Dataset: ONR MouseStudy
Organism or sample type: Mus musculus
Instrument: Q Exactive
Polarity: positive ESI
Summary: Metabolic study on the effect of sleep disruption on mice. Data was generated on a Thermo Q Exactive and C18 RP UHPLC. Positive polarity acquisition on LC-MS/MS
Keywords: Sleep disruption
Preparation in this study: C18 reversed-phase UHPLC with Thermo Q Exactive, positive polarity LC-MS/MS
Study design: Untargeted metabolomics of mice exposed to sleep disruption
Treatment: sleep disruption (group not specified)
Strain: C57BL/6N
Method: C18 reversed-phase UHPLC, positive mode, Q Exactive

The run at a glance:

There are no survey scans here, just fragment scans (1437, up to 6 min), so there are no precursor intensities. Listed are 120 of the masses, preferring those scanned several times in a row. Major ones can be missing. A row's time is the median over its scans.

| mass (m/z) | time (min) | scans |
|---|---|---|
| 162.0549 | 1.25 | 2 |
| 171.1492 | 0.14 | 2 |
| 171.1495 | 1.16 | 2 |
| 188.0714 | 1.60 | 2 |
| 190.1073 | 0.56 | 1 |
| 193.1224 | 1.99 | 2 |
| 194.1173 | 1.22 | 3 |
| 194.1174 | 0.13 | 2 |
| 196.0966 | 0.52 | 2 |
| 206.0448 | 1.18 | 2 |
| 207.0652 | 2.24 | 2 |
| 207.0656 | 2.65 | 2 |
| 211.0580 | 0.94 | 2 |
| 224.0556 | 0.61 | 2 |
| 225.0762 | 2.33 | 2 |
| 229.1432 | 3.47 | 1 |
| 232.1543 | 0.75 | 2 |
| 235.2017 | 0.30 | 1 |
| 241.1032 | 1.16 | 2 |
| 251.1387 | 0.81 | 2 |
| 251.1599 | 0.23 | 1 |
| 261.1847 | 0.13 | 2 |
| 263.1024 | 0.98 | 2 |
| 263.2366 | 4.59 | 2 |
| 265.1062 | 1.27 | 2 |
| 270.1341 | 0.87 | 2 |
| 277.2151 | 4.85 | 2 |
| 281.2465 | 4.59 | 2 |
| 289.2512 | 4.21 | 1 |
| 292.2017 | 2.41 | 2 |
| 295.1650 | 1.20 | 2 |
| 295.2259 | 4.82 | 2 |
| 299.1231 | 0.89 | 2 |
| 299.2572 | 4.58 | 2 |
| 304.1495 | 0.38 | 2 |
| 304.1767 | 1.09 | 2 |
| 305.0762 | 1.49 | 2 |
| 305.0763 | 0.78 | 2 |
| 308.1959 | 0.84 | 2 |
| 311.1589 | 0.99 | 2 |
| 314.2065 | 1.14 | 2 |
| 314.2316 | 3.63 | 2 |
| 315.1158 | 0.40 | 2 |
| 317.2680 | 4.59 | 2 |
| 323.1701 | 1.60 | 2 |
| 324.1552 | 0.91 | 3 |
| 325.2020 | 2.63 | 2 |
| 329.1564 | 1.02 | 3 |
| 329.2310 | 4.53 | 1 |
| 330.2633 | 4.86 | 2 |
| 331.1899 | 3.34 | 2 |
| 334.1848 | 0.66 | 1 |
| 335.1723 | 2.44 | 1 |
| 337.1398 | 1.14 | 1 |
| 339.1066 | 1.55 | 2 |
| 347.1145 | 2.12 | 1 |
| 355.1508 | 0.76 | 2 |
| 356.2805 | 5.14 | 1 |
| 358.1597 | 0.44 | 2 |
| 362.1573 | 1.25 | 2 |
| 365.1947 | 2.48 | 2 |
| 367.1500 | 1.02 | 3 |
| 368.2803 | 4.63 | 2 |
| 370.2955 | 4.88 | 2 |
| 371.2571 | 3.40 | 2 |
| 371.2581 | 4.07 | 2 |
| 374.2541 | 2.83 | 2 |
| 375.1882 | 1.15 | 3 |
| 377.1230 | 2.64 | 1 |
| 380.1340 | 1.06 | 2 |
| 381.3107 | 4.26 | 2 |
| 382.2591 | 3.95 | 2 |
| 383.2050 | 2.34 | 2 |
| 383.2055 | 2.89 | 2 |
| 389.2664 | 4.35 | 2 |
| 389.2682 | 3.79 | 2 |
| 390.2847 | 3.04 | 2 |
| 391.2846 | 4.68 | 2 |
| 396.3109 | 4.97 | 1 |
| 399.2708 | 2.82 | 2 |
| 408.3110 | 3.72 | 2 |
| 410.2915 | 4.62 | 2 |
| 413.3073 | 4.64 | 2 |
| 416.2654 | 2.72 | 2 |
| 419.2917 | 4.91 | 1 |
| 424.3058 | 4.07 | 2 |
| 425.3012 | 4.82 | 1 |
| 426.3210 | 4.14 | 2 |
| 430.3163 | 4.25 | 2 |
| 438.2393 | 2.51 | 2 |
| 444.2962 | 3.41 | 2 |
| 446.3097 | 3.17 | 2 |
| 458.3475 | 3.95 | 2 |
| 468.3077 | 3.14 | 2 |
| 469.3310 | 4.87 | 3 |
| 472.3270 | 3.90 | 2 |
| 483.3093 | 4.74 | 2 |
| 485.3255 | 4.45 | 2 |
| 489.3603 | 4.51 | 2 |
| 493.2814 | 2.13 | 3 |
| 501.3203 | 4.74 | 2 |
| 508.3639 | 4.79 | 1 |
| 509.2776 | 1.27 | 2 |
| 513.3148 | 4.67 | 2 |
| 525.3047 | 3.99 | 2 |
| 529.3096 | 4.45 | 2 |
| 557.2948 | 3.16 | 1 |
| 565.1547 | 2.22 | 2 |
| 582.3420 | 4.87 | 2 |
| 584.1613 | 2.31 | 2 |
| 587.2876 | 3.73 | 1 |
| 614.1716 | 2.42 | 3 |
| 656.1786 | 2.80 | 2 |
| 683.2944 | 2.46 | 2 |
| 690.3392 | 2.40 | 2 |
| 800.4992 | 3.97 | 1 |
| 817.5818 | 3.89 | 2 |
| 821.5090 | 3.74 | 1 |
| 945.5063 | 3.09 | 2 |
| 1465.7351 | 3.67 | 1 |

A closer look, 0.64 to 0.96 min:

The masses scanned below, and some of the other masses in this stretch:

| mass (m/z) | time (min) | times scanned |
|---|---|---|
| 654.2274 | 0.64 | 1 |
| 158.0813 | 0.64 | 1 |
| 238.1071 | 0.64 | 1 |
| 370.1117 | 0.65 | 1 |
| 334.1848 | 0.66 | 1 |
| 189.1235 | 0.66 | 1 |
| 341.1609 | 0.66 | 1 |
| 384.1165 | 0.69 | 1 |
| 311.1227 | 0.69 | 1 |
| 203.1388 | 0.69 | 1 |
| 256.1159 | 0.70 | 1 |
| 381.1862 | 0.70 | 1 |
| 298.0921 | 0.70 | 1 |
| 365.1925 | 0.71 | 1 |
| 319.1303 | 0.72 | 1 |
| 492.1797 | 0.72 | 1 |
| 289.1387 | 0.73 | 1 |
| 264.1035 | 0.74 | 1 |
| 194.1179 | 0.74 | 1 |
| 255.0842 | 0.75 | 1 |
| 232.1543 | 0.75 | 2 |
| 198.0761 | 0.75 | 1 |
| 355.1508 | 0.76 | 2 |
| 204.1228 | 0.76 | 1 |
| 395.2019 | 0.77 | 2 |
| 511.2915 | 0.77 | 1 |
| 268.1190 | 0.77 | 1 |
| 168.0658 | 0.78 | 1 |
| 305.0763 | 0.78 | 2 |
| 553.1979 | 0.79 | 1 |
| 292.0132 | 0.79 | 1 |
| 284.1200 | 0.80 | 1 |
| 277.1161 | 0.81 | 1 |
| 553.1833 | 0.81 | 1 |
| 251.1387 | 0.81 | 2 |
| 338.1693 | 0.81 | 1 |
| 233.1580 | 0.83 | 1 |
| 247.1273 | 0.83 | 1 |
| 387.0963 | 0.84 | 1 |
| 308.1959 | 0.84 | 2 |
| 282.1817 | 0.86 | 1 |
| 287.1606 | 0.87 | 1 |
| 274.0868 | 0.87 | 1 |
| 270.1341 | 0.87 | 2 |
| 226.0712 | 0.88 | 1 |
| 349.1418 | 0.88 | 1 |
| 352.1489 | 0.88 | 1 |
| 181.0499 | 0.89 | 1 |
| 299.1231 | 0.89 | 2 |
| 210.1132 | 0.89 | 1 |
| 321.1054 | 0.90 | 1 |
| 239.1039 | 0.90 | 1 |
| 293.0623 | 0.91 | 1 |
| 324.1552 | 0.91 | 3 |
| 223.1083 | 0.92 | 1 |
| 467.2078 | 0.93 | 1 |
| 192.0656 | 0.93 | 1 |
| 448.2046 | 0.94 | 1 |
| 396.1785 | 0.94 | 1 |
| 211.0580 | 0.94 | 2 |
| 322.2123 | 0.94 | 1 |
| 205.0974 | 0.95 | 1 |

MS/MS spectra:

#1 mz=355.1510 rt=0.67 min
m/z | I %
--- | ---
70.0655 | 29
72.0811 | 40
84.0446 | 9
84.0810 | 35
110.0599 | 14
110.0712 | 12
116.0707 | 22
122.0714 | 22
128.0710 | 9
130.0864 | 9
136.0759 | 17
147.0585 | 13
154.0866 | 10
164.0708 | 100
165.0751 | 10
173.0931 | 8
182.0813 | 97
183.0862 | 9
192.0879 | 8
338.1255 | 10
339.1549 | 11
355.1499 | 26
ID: Ion formula probably C16H23N2O7+. A better scan would help confirm this.
Annotated peaks: 70.0655: C4H8N+; 72.0811: C4H10N+; 84.0446: C4H6NO+; 84.0810: C5H10N+; 110.0599: C6H8NO+; 116.0707: C5H10NO2+; 128.0710: C6H10NO2+; 130.0864: C6H12NO2+; 136.0759: C8H10NO+; 154.0866: C8H12NO2+; 164.0708: C9H10NO2+ loss of C7H13NO5; 173.0931: C7H13N2O3+ loss of C9H10O4; 182.0813: C9H12NO3+ loss of C7H11NO4; 338.1255: C16H20NO7+ loss of NH3; 355.1499: C16H23N2O7+ precursor

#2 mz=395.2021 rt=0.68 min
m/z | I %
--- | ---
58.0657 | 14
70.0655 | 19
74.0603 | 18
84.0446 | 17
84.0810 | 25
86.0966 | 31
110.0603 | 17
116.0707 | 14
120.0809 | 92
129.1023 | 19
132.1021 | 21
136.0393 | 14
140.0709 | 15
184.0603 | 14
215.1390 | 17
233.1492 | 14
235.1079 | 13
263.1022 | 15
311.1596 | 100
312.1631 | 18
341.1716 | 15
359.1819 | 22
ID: Likely formula C16H30N2O9 ([M+H]+, ion C16H31N2O9+).
Annotated peaks: 58.0657: C3H8N+; 70.0655: C4H8N+; 74.0603: C3H8NO+; 84.0446: C4H6NO+; 84.0810: C5H10N+; 86.0966: C5H12N+; 110.0603: C6H8NO+; 116.0707: C5H10NO2+; 120.0809: C8H10N+; 129.1023: C6H13N2O+; 132.1021: C6H14NO2+; 136.0393: C7H6NO2+; 140.0709: C7H10NO2+; 184.0603: C8H10NO4+; 215.1390: C10H19N2O3+ loss of C6H12O6; 233.1492: C10H21N2O4+ loss of C6H10O5; 263.1022: C13H15N2O4+; 311.1596: C15H23N2O5+; 341.1716: C16H25N2O6+ loss of 3 H2O; 359.1819: C16H27N2O7+ loss of 2 H2O

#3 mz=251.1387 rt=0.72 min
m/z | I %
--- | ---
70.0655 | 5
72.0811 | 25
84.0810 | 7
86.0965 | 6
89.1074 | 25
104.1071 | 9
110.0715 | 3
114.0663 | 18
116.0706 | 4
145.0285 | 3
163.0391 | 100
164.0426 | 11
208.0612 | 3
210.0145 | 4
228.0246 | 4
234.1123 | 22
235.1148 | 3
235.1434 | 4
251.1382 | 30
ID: C13H18N2O3, [M+H]+: Caffeoyl putrescin or an isomer (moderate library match). NCCCCNC(=O)C=Cc1ccc(O)c(O)c1. Compound class: Cinnamic acids and derivatives.
Annotated peaks: 70.0655: C4H8N+ loss of C9H11NO3; 72.0811: C4H10N+ loss of C9H9NO3; 89.1074: C4H13N2+ loss of C9H6O3; 163.0391: C9H7O3+ loss of C4H12N2; 234.1123: C13H16NO3+ loss of NH3; 251.1382: C13H19N2O3+ precursor

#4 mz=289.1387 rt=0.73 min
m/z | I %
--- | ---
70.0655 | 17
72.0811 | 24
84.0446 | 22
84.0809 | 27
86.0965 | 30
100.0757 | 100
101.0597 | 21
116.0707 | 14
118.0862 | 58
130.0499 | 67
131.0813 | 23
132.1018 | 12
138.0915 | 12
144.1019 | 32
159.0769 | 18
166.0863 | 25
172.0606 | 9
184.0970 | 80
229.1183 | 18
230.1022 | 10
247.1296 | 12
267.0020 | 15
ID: Likely formula C12H20N2O6 ([M+H]+, ion C12H21N2O6+). Class: Carboxylic acids and derivatives.
Chance of each structure for C12H20N2O6 [M+H]+: CC(=O)NC(CCC(=O)NC(C(=O)O)C(C)C)C(=O)O (in silico): 0.13; CCCC(NC(=O)CCC(NC(C)=O)C(=O)O)C(=O)O: 0.04; something else: 0.83
Annotated peaks: 70.0655: C4H8N+; 72.0811: C4H10N+; 84.0446: C4H6NO+; 84.0809: C5H10N+; 86.0965: C5H12N+; 100.0757: C5H10NO+ loss of C7H11NO5; 101.0597: C5H9O2+ loss of C7H12N2O4; 116.0707: C5H10NO2+ loss of C7H11NO4; 118.0862: C5H12NO2+ loss of C7H9NO4; 130.0499: C5H8NO3+ loss of C7H13NO3; 131.0813: C5H11N2O2+ loss of C7H10O4; 132.1018: C6H14NO2+ loss of C6H7NO4; 138.0915: C8H12NO+ loss of C4H9NO5; 144.1019: C7H14NO2+ loss of C5H7NO4; 159.0769: C6H11N2O3+ loss of C6H10O3; 166.0863: C9H12NO2+ loss of C3H9NO4; 172.0606: C7H10NO4+ loss of C5H11NO2; 184.0970: C9H14NO3+ loss of C3H7NO3; 229.1183: C10H17N2O4+ loss of C2H4O2; 230.1022: C10H16NO5+ loss of C2H5NO; 247.1296: C10H19N2O5+ loss of C2H2O

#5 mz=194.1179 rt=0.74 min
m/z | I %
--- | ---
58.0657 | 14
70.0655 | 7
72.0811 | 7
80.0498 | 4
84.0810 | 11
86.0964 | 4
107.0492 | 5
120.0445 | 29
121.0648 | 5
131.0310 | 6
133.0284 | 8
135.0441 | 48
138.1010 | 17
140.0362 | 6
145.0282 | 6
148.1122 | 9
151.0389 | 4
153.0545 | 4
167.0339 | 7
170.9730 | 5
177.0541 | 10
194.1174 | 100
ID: Likely formula C11H15NO2 ([M+H]+, ion C11H16NO2+).
Annotated peaks: 58.0657: C3H8N+ loss of C8H8O2; 70.0655: C4H8N+ loss of C7H8O2; 72.0811: C4H10N+ loss of C7H6O2; 80.0498: C5H6N+ loss of C6H10O2; 84.0810: C5H10N+ loss of C6H6O2; 86.0964: C5H12N+ loss of C6H4O2; 107.0492: C7H7O+ loss of C4H9NO; 120.0445: C7H6NO+ loss of C4H10O; 121.0648: C8H9O+ loss of C3H7NO; 135.0441: C8H7O2+ loss of C3H9N; 148.1122: C10H14N+ loss of CH2O2; 194.1174: C11H16NO2+ precursor

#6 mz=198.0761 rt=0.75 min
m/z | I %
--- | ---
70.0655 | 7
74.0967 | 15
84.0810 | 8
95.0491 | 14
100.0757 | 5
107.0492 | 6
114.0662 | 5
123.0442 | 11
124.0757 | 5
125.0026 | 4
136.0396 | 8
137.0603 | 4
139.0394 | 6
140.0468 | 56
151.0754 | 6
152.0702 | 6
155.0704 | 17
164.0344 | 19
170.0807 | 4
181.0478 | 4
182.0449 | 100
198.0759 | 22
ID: Ion formula C9H12NO4+; adduct and structure open.
Annotated peaks: 70.0655: C4H8N+ loss of C5H4O4; 84.0810: C5H10N+ loss of C4H2O4; 95.0491: C6H7O+ loss of C3H5NO3; 100.0757: C5H10NO+ loss of C4H2O3; 107.0492: C7H7O+ loss of C2H5NO3; 123.0442: C7H7O2+ loss of C2H5NO2; 124.0757: C7H10NO+ loss of C2H2O3; 136.0396: C7H6NO2+ loss of C2H6O2; 139.0394: C7H7O3+ loss of C2H5NO; 140.0468: C7H8O3+•; 152.0702: C8H10NO2+ loss of CH2O2; 155.0704: C8H11O3+ loss of HNCO; 164.0344: C8H6NO3+; 170.0807: C8H12NO3+ loss of CO; 182.0449: C8H8NO4+ loss of CH4; 198.0759: C9H12NO4+ precursor

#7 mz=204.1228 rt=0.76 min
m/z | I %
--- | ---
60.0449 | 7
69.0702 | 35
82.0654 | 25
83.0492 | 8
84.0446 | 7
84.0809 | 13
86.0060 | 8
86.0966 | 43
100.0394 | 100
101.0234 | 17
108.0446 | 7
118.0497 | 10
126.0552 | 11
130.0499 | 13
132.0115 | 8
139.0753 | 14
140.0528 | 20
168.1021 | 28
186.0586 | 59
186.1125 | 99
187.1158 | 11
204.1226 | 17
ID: Ion formula C9H18NO4+; adduct and structure open.
Annotated peaks: 60.0449: C2H6NO+ loss of C7H12O3; 69.0702: C5H9+ loss of C4H9NO4; 82.0654: C5H8N+ loss of C4H10O4; 83.0492: C5H7O+ loss of C4H11NO3; 84.0446: C4H6NO+ loss of C5H12O3; 84.0809: C5H10N+ loss of C4H8O4; 86.0966: C5H12N+ loss of C4H6O4; 100.0394: C4H6NO2+ loss of C5H12O2; 101.0234: C4H5O3+ loss of C5H13NO; 108.0446: C6H6NO+; 118.0497: C4H8NO3+ loss of C5H10O; 126.0552: C6H8NO2+; 130.0499: C5H8NO3+ loss of C4H10O; 139.0753: C8H11O2+; 168.1021: C9H14NO2+ loss of 2 H2O; 186.1125: C9H16NO3+ loss of H2O; 204.1226: C9H18NO4+ precursor

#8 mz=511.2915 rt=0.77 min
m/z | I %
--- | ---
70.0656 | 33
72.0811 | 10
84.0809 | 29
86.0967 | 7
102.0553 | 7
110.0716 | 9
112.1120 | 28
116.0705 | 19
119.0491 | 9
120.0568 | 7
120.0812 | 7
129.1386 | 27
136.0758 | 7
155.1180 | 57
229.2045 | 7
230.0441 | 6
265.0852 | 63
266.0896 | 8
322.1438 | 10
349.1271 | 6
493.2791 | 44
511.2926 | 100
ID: Fragments with one fitting formula: 129.1386 C7H17N2+, 120.0812 C8H10N+, 116.0705 C5H10NO2+, 112.1120 C7H14N+, 102.0553 C4H8NO2+, 86.0967 C5H12N+, 84.0809 C5H10N+, 72.0811 C4H10N+, 70.0656 C4H8N+. Ranked ion formulas (unconfirmed): C28H39N4O5+ 0.36.

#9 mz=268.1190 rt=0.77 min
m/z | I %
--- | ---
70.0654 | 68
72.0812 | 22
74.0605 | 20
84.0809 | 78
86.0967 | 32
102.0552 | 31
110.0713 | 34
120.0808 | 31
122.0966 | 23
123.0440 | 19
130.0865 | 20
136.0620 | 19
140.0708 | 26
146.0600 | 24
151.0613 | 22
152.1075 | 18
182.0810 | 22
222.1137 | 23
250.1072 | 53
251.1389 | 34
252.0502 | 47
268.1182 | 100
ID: Likely formula C13H17NO5 ([M+H]+, ion C13H18NO5+). A better scan would help confirm this.
Annotated peaks: 70.0654: C4H8N+ loss of C9H10O5; 72.0812: C4H10N+ loss of C9H8O5; 74.0605: C3H8NO+ loss of C10H10O4; 84.0809: C5H10N+ loss of C8H8O5; 86.0967: C5H12N+ loss of C8H6O5; 102.0552: C4H8NO2+ loss of C9H10O3; 120.0808: C8H10N+ loss of C5H8O5; 122.0966: C8H12N+ loss of C5H6O5; 123.0440: C7H7O2+ loss of C6H11NO3; 130.0865: C6H12NO2+ loss of C7H6O3; 140.0708: C7H10NO2+ loss of C6H8O3; 146.0600: C9H8NO+ loss of C4H10O4; 152.1075: C9H14NO+ loss of C4H4O4; 182.0810: C9H12NO3+ loss of C4H6O2; 222.1137: C12H16NO3+ loss of CH2O2; 250.1072: C13H16NO4+ loss of H2O; 268.1182: C13H18NO5+ precursor

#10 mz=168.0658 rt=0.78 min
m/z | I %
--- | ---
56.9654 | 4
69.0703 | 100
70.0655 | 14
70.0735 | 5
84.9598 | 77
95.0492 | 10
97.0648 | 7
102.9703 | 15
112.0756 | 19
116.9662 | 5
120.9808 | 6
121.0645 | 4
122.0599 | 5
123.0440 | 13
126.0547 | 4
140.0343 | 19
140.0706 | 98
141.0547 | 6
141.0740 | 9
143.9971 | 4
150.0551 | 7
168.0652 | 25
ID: Ion formula C8H10NO3+; adduct and structure open.
Annotated peaks: 69.0703: C5H9+ loss of C3HNO3; 70.0655: C4H8N+ loss of C4H2O3; 95.0492: C6H7O+ loss of C2H3NO2; 97.0648: C6H9O+ loss of C2HNO2; 112.0756: C6H10NO+ loss of C2O2; 122.0599: C7H8NO+ loss of CH2O2; 123.0440: C7H7O2+ loss of CH3NO; 126.0547: C6H8NO2+ loss of C2H2O; 140.0343: C6H6NO3+ loss of C2H4; 140.0706: C7H10NO2+ loss of CO; 141.0547: C7H9O3+ loss of HCN; 150.0551: C8H8NO2+ loss of H2O; 168.0652: C8H10NO3+ precursor

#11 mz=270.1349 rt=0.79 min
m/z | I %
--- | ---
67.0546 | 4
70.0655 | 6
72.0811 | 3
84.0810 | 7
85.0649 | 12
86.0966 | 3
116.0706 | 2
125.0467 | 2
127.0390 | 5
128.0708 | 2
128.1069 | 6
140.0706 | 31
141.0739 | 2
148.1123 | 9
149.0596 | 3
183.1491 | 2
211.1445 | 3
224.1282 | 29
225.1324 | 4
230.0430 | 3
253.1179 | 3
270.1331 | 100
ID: Ion formula probably C13H20NO5+.
Annotated peaks: 67.0546: C5H7+; 70.0655: C4H8N+; 72.0811: C4H10N+ loss of C9H10O5; 84.0810: C5H10N+ loss of C8H10O5; 85.0649: C5H9O+ loss of C8H11NO4; 86.0966: C5H12N+ loss of C8H8O5; 116.0706: C5H10NO2+ loss of C8H10O3; 127.0390: C6H7O3+ loss of C7H13NO2; 128.0708: C6H10NO2+ loss of C7H10O3; 128.1069: C7H14NO+ loss of C6H6O4; 140.0706: C7H10NO2+ loss of C6H10O3; 148.1123: C10H14N+ loss of C3H6O5; 149.0596: C9H9O2+ loss of C4H11NO3; 224.1282: C12H18NO3+ loss of CH2O2; 270.1331: C13H20NO5+ precursor

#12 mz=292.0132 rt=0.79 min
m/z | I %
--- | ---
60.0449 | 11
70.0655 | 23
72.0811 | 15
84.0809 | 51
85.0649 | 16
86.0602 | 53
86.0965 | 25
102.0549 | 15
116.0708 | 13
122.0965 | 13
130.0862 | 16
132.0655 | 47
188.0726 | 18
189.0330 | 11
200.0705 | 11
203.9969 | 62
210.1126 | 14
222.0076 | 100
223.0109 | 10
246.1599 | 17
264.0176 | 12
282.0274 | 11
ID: Neutral losses: CO to 264.0176. Fragments with one fitting formula: 102.0549 C4H8NO2+, 86.0965 C5H12N+, 86.0602 C4H8NO+, 84.0809 C5H10N+, 72.0811 C4H10N+, 70.0655 C4H8N+, 60.0449 C2H6NO+. Ranked ion formulas (unconfirmed): C9H12NO6P2+ 0.16.

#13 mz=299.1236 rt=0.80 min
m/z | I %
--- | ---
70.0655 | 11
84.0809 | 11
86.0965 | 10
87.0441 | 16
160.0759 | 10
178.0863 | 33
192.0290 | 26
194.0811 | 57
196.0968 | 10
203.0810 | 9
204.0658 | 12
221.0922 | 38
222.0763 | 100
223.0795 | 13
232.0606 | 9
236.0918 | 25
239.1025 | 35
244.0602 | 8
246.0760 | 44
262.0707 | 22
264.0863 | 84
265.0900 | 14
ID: Ion formula probably C13H19N2O6+. A better scan would help confirm this.
Annotated peaks: 70.0655: C4H8N+; 84.0809: C5H10N+; 86.0965: C5H12N+; 87.0441: C4H7O2+; 160.0759: C10H10NO+ loss of C3H9NO5; 178.0863: C10H12NO2+ loss of C3H7NO4; 194.0811: C10H12NO3+ loss of C3H7NO3; 196.0968: C10H14NO3+ loss of C3H5NO3; 203.0810: C11H11N2O2+; 204.0658: C11H10NO3+; 221.0922: C11H13N2O3+ loss of C2H6O3; 222.0763: C11H12NO4+ loss of C2H7NO2; 232.0606: C12H10NO4+; 236.0918: C12H14NO4+ loss of CH5NO2; 239.1025: C11H15N2O4+ loss of C2H4O2; 246.0760: C13H12NO4+ loss of 2 H2O + NH3; 264.0863: C13H14NO5+ loss of H2O + NH3

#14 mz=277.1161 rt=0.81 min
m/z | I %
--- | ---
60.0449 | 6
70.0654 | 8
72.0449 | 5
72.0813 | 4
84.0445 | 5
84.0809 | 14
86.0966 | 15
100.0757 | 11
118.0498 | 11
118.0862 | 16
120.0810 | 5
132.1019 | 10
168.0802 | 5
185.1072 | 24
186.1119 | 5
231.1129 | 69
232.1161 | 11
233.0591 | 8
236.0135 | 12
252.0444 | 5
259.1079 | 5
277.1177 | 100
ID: Likely formula C14H16N2O4 ([M+H]+, ion C14H17N2O4+). Class: Carboxylic acids and derivatives.
Annotated peaks: 60.0449: C2H6NO+; 70.0654: C4H8N+; 72.0449: C3H6NO+; 72.0813: C4H10N+; 84.0445: C4H6NO+ loss of C10H11NO3; 84.0809: C5H10N+ loss of C9H7NO4; 86.0966: C5H12N+ loss of C9H5NO4; 100.0757: C5H10NO+ loss of C9H7NO3; 118.0498: C4H8NO3+ loss of C10H9NO; 118.0862: C5H12NO2+ loss of C9H5NO2; 120.0810: C8H10N+ loss of C6H7NO4; 168.0802: C12H10N+ loss of C2H7NO4; 185.1072: C12H13N2+ loss of C2H4O4; 231.1129: C13H15N2O2+ loss of CH2O2; 259.1079: C14H15N2O3+ loss of H2O; 277.1177: C14H17N2O4+ precursor

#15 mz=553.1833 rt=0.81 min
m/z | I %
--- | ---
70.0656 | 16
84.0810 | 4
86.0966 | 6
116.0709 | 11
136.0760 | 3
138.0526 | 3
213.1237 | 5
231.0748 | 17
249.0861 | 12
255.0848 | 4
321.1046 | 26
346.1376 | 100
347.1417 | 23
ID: Fragments with one fitting formula: 116.0709 C5H10NO2+, 86.0966 C5H12N+, 70.0656 C4H8N+.

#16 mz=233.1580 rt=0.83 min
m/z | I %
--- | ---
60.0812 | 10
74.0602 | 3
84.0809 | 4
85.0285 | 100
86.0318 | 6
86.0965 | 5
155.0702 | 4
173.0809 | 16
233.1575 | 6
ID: Ion formula C11H22NO4+; adduct and structure open. Class: Fatty Acyls. The selected precursor is its M+1 isotope peak.

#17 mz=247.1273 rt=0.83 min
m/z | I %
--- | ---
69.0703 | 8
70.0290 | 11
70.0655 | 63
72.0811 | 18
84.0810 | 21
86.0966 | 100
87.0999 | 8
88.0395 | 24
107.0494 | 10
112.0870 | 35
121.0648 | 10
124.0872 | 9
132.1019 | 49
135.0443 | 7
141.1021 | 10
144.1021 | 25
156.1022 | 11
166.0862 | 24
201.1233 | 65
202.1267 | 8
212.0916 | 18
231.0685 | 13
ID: Likely formula C10H18N2O5 ([M+H]+, ion C10H19N2O5+). Class: Carboxylic acids and derivatives.
Chance of each structure for C10H18N2O5 [M+H]+: Asp-Ile, CCC(C)C(NC(=O)C(N)CC(=O)O)C(=O)O: 0.10; aspartylleucine, CC(C)CC(NC(=O)C(N)CC(=O)O)C(=O)O: 0.06; something else: 0.84
Annotated peaks: 69.0703: C5H9+ loss of C5H10N2O5; 70.0290: C3H4NO+ loss of C7H15NO4; 70.0655: C4H8N+ loss of C6H11NO5; 72.0811: C4H10N+ loss of C6H9NO5; 84.0810: C5H10N+ loss of C5H9NO5; 86.0966: C5H12N+ loss of C5H7NO5; 88.0395: C3H6NO2+ loss of C7H13NO3; 107.0494: C7H7O+; 121.0648: C8H9O+; 132.1019: C6H14NO2+ loss of C4H5NO3; 135.0443: C8H7O2+; 141.1021: C7H13N2O+ loss of C3H6O4; 144.1021: C7H14NO2+ loss of C3H5NO3; 156.1022: C8H14NO2+ loss of C2H5NO3; 166.0862: C9H12NO2+; 201.1233: C9H17N2O3+ loss of CH2O2; 212.0916: C10H14NO4+ loss of H2O + NH3

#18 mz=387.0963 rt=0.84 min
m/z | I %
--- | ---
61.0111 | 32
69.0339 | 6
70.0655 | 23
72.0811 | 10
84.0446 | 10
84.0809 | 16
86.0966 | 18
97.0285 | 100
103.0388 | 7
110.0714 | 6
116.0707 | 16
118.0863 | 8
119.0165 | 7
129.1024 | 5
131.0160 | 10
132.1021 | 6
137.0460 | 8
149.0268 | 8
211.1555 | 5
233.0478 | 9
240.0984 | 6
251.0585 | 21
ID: Fragments with one fitting formula: 132.1021 C6H14NO2+, 118.0863 C5H12NO2+, 116.0707 C5H10NO2+, 103.0388 C4H7O3+, 86.0966 C5H12N+, 84.0809 C5H10N+, 84.0446 C4H6NO+, 72.0811 C4H10N+, 70.0655 C4H8N+, 69.0339 C4H5O+. Ranked ion formulas (unconfirmed): C14H19N4O7S+ 0.26.

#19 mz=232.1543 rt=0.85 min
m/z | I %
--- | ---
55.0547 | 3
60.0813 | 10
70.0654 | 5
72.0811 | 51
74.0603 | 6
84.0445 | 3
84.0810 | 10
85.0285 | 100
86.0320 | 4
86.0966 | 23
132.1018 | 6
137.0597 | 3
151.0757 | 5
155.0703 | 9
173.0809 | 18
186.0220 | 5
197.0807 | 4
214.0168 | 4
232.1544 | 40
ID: Level 3: CAR 4:0 | C11H21NO4 | [M+H]+. The spectrum gives chain length, not branching or attachment site.
Annotated peaks: 60.0813: C3H10N+ loss of C8H12O4; 70.0654: C4H8N+ loss of C7H14O4; 72.0811: C4H10N+ loss of C7H12O4; 74.0603: C3H8NO+ loss of C8H14O3; 84.0810: C5H10N+ loss of C6H12O4; 85.0285: C4H5O2+ loss of C7H17NO2; 86.0966: C5H12N+ loss of C6H10O4; 132.1018: C6H14NO2+ loss of C5H8O2; 151.0757: C9H11O2+; 155.0703: C8H11O3+; 173.0809: C8H13O4+ loss of C3H9N; 232.1544: C11H22NO4+ precursor

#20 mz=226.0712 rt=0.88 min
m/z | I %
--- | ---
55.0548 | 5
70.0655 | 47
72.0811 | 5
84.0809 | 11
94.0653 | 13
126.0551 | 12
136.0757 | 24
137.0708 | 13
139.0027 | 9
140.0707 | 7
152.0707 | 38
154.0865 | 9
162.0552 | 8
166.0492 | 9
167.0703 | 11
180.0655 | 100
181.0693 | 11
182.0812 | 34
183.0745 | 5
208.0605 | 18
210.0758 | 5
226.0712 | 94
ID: Likely formula C10H11NO5 ([M+H]+, ion C10H12NO5+).
Annotated peaks: 55.0548: C4H7+ loss of C6H5NO5; 70.0655: C4H8N+ loss of C6H4O5; 94.0653: C6H8N+ loss of C4H4O5; 126.0551: C6H8NO2+ loss of C4H4O3; 136.0757: C8H10NO+ loss of C2H2O4; 140.0707: C7H10NO2+ loss of C3H2O3; 152.0707: C8H10NO2+ loss of C2H2O3; 154.0865: C8H12NO2+ loss of C2O3; 162.0552: C9H8NO2+ loss of CH2O2 + H2O; 166.0492: C8H8NO3+ loss of C2H4O2; 167.0703: C9H11O3+ loss of CHNO2; 180.0655: C9H10NO3+ loss of CH2O2; 182.0812: C9H12NO3+ loss of CO2; 208.0605: C10H10NO4+ loss of H2O; 226.0712: C10H12NO5+ precursor

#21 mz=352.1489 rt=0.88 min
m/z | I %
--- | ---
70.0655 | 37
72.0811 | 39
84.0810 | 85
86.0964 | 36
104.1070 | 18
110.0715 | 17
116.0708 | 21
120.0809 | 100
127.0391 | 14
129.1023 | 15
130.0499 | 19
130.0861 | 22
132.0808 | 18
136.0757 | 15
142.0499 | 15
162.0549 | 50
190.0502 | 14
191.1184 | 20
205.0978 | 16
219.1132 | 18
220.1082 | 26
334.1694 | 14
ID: Likely formula C16H21N3O6 ([M+H]+, ion C16H22N3O6+).
Annotated peaks: 70.0655: C4H8N+; 72.0811: C4H10N+; 84.0810: C5H10N+; 86.0964: C5H12N+; 104.1070: C5H14NO+; 110.0715: C5H8N3+; 116.0708: C5H10NO2+; 120.0809: C8H10N+; 127.0391: C6H7O3+; 129.1023: C6H13N2O+; 130.0499: C5H8NO3+; 130.0861: C6H12NO2+; 132.0808: C9H10N+; 136.0757: C8H10NO+; 142.0499: C6H8NO3+; 162.0549: C9H8NO2+ loss of C7H14N2O4; 190.0502: C10H8NO3+ loss of C6H14N2O3; 191.1184: C11H15N2O+ loss of C5H7NO5; 205.0978: C11H13N2O2+ loss of C5H9NO4; 219.1132: C12H15N2O2+ loss of C4H7NO4; 220.1082: C11H14N3O2+ loss of C5H8O4

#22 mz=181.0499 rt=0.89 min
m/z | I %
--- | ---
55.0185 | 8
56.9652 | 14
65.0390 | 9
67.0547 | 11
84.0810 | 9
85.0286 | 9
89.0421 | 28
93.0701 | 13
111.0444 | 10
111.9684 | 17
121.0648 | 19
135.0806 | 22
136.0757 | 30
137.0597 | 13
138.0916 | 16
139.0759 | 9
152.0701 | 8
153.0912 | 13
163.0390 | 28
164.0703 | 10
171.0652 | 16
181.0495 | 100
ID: Neutral losses: H2O to 163.0390, CO2 to 137.0597. Fragments with one fitting formula: 111.0444 C6H7O2+, 93.0701 C7H9+, 85.0286 C4H5O2+, 67.0547 C5H7+, 65.0390 C5H5+, 55.0185 C3H3O+.

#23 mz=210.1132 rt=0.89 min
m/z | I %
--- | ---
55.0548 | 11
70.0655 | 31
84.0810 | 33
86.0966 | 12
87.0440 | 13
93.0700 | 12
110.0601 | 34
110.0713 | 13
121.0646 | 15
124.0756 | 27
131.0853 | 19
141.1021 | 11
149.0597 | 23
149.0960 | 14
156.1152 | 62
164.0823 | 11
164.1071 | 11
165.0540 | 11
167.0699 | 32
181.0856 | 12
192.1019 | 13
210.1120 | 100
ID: Likely formula C11H15NO3 ([M+H]+, ion C11H16NO3+).
Annotated peaks: 55.0548: C4H7+ loss of C7H9NO3; 70.0655: C4H8N+ loss of C7H8O3; 84.0810: C5H10N+ loss of C6H6O3; 86.0966: C5H12N+ loss of C6H4O3; 87.0440: C4H7O2+ loss of C7H9NO; 93.0700: C7H9+ loss of C4H7NO3; 110.0601: C6H8NO+ loss of C5H8O2; 121.0646: C8H9O+ loss of C3H7NO2; 124.0756: C7H10NO+ loss of C4H6O2; 131.0853: C10H11+ loss of CH5NO3; 149.0597: C9H9O2+ loss of C2H7NO; 149.0960: C10H13O+ loss of CH3NO2; 164.0823: C10H12O2+•; 164.1071: C10H14NO+ loss of CH2O2; 165.0540: C9H9O3+ loss of C2H7N; 167.0699: C9H11O3+ loss of C2H5N; 181.0856: C10H13O3+ loss of CH3N; 192.1019: C11H14NO2+ loss of H2O; 210.1120: C11H16NO3+ precursor

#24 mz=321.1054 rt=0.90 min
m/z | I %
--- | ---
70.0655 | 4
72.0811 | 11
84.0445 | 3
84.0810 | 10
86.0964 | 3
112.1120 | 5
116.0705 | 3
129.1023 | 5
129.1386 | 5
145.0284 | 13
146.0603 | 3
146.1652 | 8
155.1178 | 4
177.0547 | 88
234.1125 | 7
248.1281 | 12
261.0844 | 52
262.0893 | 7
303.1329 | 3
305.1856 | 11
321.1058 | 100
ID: Ion formula C13H18N2NaO6+; adduct and structure open. This ion alone may not settle the call.
Annotated peaks: 70.0655: C4H8N+; 72.0811: C4H10N+; 84.0810: C5H10N+; 112.1120: C7H14N+; 129.1023: C6H13N2O+ loss of C7H5NaO5; 145.0284: C9H5O2+; 155.1178: C8H15N2O+ loss of C5H3NaO5; 177.0547: C10H9O3+ loss of C3H9N2NaO3; 234.1125: C13H16NO3+ loss of H2NNaO3; 261.0844: C11H14N2NaO4+ loss of C2H4O2; 321.1058: C13H18N2NaO6+ precursor

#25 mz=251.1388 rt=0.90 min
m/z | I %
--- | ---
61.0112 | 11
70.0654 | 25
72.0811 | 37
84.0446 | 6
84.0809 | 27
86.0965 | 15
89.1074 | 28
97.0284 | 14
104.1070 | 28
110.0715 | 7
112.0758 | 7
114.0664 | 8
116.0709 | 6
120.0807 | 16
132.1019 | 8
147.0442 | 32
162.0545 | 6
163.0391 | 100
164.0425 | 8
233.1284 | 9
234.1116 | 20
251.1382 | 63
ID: Tentatively Caffeoyl putrescin, NCCCCNC(=O)C=Cc1ccc(O)c(O)c1 (C13H18N2O3, [M+H]+). Class: Cinnamic acids and derivatives.
Chance of each structure for C13H18N2O3 [M+H]+: Caffeoyl putrescin, NCCCCNC(=O)C=Cc1ccc(O)c(O)c1: 0.66; something else: 0.34
Annotated peaks: 70.0654: C4H8N+ loss of C9H11NO3; 72.0811: C4H10N+ loss of C9H9NO3; 84.0446: C4H6NO+ loss of C9H13NO2; 84.0809: C5H10N+ loss of C8H9NO3; 86.0965: C5H12N+ loss of C8H7NO3; 89.1074: C4H13N2+ loss of C9H6O3; 97.0284: C5H5O2+ loss of C8H14N2O; 104.1070: C5H14NO+ loss of C8H5NO2; 112.0758: C6H10NO+ loss of C7H9NO2; 116.0709: C5H10NO2+ loss of C8H9NO; 120.0807: C8H10N+ loss of C5H9NO3; 132.1019: C6H14NO2+ loss of C7H5NO; 147.0442: C9H7O2+ loss of C4H12N2O; 162.0545: C9H8NO2+ loss of C4H11NO; 163.0391: C9H7O3+ loss of C4H12N2; 233.1284: C13H17N2O2+ loss of H2O; 234.1116: C13H16NO3+ loss of NH3; 251.1382: C13H19N2O3+ precursor

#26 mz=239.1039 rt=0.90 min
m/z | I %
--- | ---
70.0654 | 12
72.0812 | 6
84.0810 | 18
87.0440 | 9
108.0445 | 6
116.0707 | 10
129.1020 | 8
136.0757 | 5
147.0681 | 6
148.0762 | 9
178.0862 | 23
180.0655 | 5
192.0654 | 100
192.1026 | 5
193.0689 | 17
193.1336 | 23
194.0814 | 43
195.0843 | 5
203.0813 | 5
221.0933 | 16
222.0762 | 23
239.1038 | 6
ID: Reads as calcium adduct ion (CaC7H21NO5+).

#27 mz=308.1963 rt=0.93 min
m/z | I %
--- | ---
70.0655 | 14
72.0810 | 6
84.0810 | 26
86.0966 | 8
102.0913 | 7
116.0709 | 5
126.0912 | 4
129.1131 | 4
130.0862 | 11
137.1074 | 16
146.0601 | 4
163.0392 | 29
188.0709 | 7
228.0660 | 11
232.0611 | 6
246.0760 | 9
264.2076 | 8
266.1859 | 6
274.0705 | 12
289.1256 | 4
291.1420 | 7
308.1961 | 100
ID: Ion formula probably C16H26N3O3+. A better scan would help confirm this.
Annotated peaks: 70.0655: C4H8N+; 72.0810: C4H10N+; 84.0810: C5H10N+; 86.0966: C5H12N+; 102.0913: C5H12NO+; 116.0709: C5H10NO2+ loss of C11H16N2O; 126.0912: C7H12NO+ loss of C9H14N2O2; 130.0862: C6H12NO2+ loss of C10H14N2O; 137.1074: C8H13N2+ loss of C8H13NO3; 146.0601: C9H8NO+ loss of C7H18N2O2; 163.0392: C9H7O3+ loss of C7H19N3; 264.2076: C15H26N3O+ loss of CO2; 266.1859: C14H24N3O2+ loss of C2H2O; 308.1961: C16H26N3O3+ precursor

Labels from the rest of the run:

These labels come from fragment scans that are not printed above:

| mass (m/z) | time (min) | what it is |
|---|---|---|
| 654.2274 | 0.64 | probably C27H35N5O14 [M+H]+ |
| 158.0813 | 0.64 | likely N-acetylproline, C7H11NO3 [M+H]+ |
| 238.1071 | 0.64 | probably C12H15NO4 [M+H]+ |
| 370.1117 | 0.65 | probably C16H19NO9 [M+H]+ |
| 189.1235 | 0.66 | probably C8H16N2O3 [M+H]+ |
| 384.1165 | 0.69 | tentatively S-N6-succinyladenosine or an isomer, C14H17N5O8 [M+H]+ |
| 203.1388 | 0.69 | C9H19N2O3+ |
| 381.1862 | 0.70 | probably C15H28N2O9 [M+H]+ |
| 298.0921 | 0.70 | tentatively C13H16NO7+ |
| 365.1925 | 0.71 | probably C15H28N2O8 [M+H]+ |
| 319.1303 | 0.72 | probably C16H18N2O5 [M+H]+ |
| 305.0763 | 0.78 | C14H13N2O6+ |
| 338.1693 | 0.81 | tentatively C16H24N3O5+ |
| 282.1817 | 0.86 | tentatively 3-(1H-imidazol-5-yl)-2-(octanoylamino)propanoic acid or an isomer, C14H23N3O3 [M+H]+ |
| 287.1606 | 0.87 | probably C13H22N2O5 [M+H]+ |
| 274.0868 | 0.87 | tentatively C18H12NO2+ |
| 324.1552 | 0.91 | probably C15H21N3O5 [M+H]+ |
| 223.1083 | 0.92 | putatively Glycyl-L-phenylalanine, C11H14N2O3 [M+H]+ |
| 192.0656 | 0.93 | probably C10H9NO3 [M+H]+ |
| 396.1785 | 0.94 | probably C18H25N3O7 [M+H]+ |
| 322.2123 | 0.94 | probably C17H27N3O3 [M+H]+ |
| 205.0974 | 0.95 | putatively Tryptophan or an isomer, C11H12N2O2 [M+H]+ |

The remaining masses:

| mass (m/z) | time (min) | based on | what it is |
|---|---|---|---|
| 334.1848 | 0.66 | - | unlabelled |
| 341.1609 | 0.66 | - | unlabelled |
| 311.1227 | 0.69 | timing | probably [M+Na]+ of the molecule that gives 289.1387 (C12H20N2O6) |
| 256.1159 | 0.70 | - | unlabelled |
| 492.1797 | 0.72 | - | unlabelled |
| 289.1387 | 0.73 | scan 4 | probably C12H20N2O6 [M+H]+ |
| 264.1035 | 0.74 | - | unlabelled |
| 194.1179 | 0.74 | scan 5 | probably C11H15NO2 [M+H]+ |
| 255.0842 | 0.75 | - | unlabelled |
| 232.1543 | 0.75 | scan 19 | CAR 4:0, C11H21NO4 [M+H]+ |
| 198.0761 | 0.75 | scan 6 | C9H12NO4+ |
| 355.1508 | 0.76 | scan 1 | tentatively C16H23N2O7+ |
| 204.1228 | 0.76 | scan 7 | C9H18NO4+ |
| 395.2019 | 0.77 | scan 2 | probably C16H30N2O9 [M+H]+ |
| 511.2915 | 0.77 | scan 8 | unlabelled |
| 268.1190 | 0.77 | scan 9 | probably C13H17NO5 [M+H]+ |
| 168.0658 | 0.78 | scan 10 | C8H10NO3+ |
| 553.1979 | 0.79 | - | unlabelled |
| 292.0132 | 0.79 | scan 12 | unlabelled |
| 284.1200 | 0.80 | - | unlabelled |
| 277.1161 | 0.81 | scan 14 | probably C14H16N2O4 [M+H]+ |
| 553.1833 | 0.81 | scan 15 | unlabelled |
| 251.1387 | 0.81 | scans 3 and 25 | tentatively Caffeoyl putrescin or an isomer, C13H18N2O3 [M+H]+ |
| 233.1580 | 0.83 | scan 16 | perhaps an isotope peak of C11H22NO4+ |
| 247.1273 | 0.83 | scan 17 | probably C10H18N2O5 [M+H]+ |
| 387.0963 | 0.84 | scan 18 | unlabelled |
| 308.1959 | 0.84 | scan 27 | tentatively C16H26N3O3+ |
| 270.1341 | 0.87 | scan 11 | tentatively C13H20NO5+ |
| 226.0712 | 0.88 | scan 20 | probably C10H11NO5 [M+H]+ |
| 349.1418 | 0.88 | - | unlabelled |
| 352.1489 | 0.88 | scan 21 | probably C16H21N3O6 [M+H]+ |
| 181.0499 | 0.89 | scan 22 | unlabelled |
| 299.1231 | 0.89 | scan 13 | tentatively C13H19N2O6+ |
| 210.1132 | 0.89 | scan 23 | probably C11H15NO3 [M+H]+ |
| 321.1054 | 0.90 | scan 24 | probably C13H18N2NaO6+ |
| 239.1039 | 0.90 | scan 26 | probably a calcium adduct ion |
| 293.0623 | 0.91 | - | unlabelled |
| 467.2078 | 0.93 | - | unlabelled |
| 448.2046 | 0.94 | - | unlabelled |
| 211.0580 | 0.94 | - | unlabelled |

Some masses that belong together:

- At 0.73 min, 2 masses probably come from one molecule, C12H20N2O6: 289.1387 [M+H]+ and 311.1227 [M+Na]+.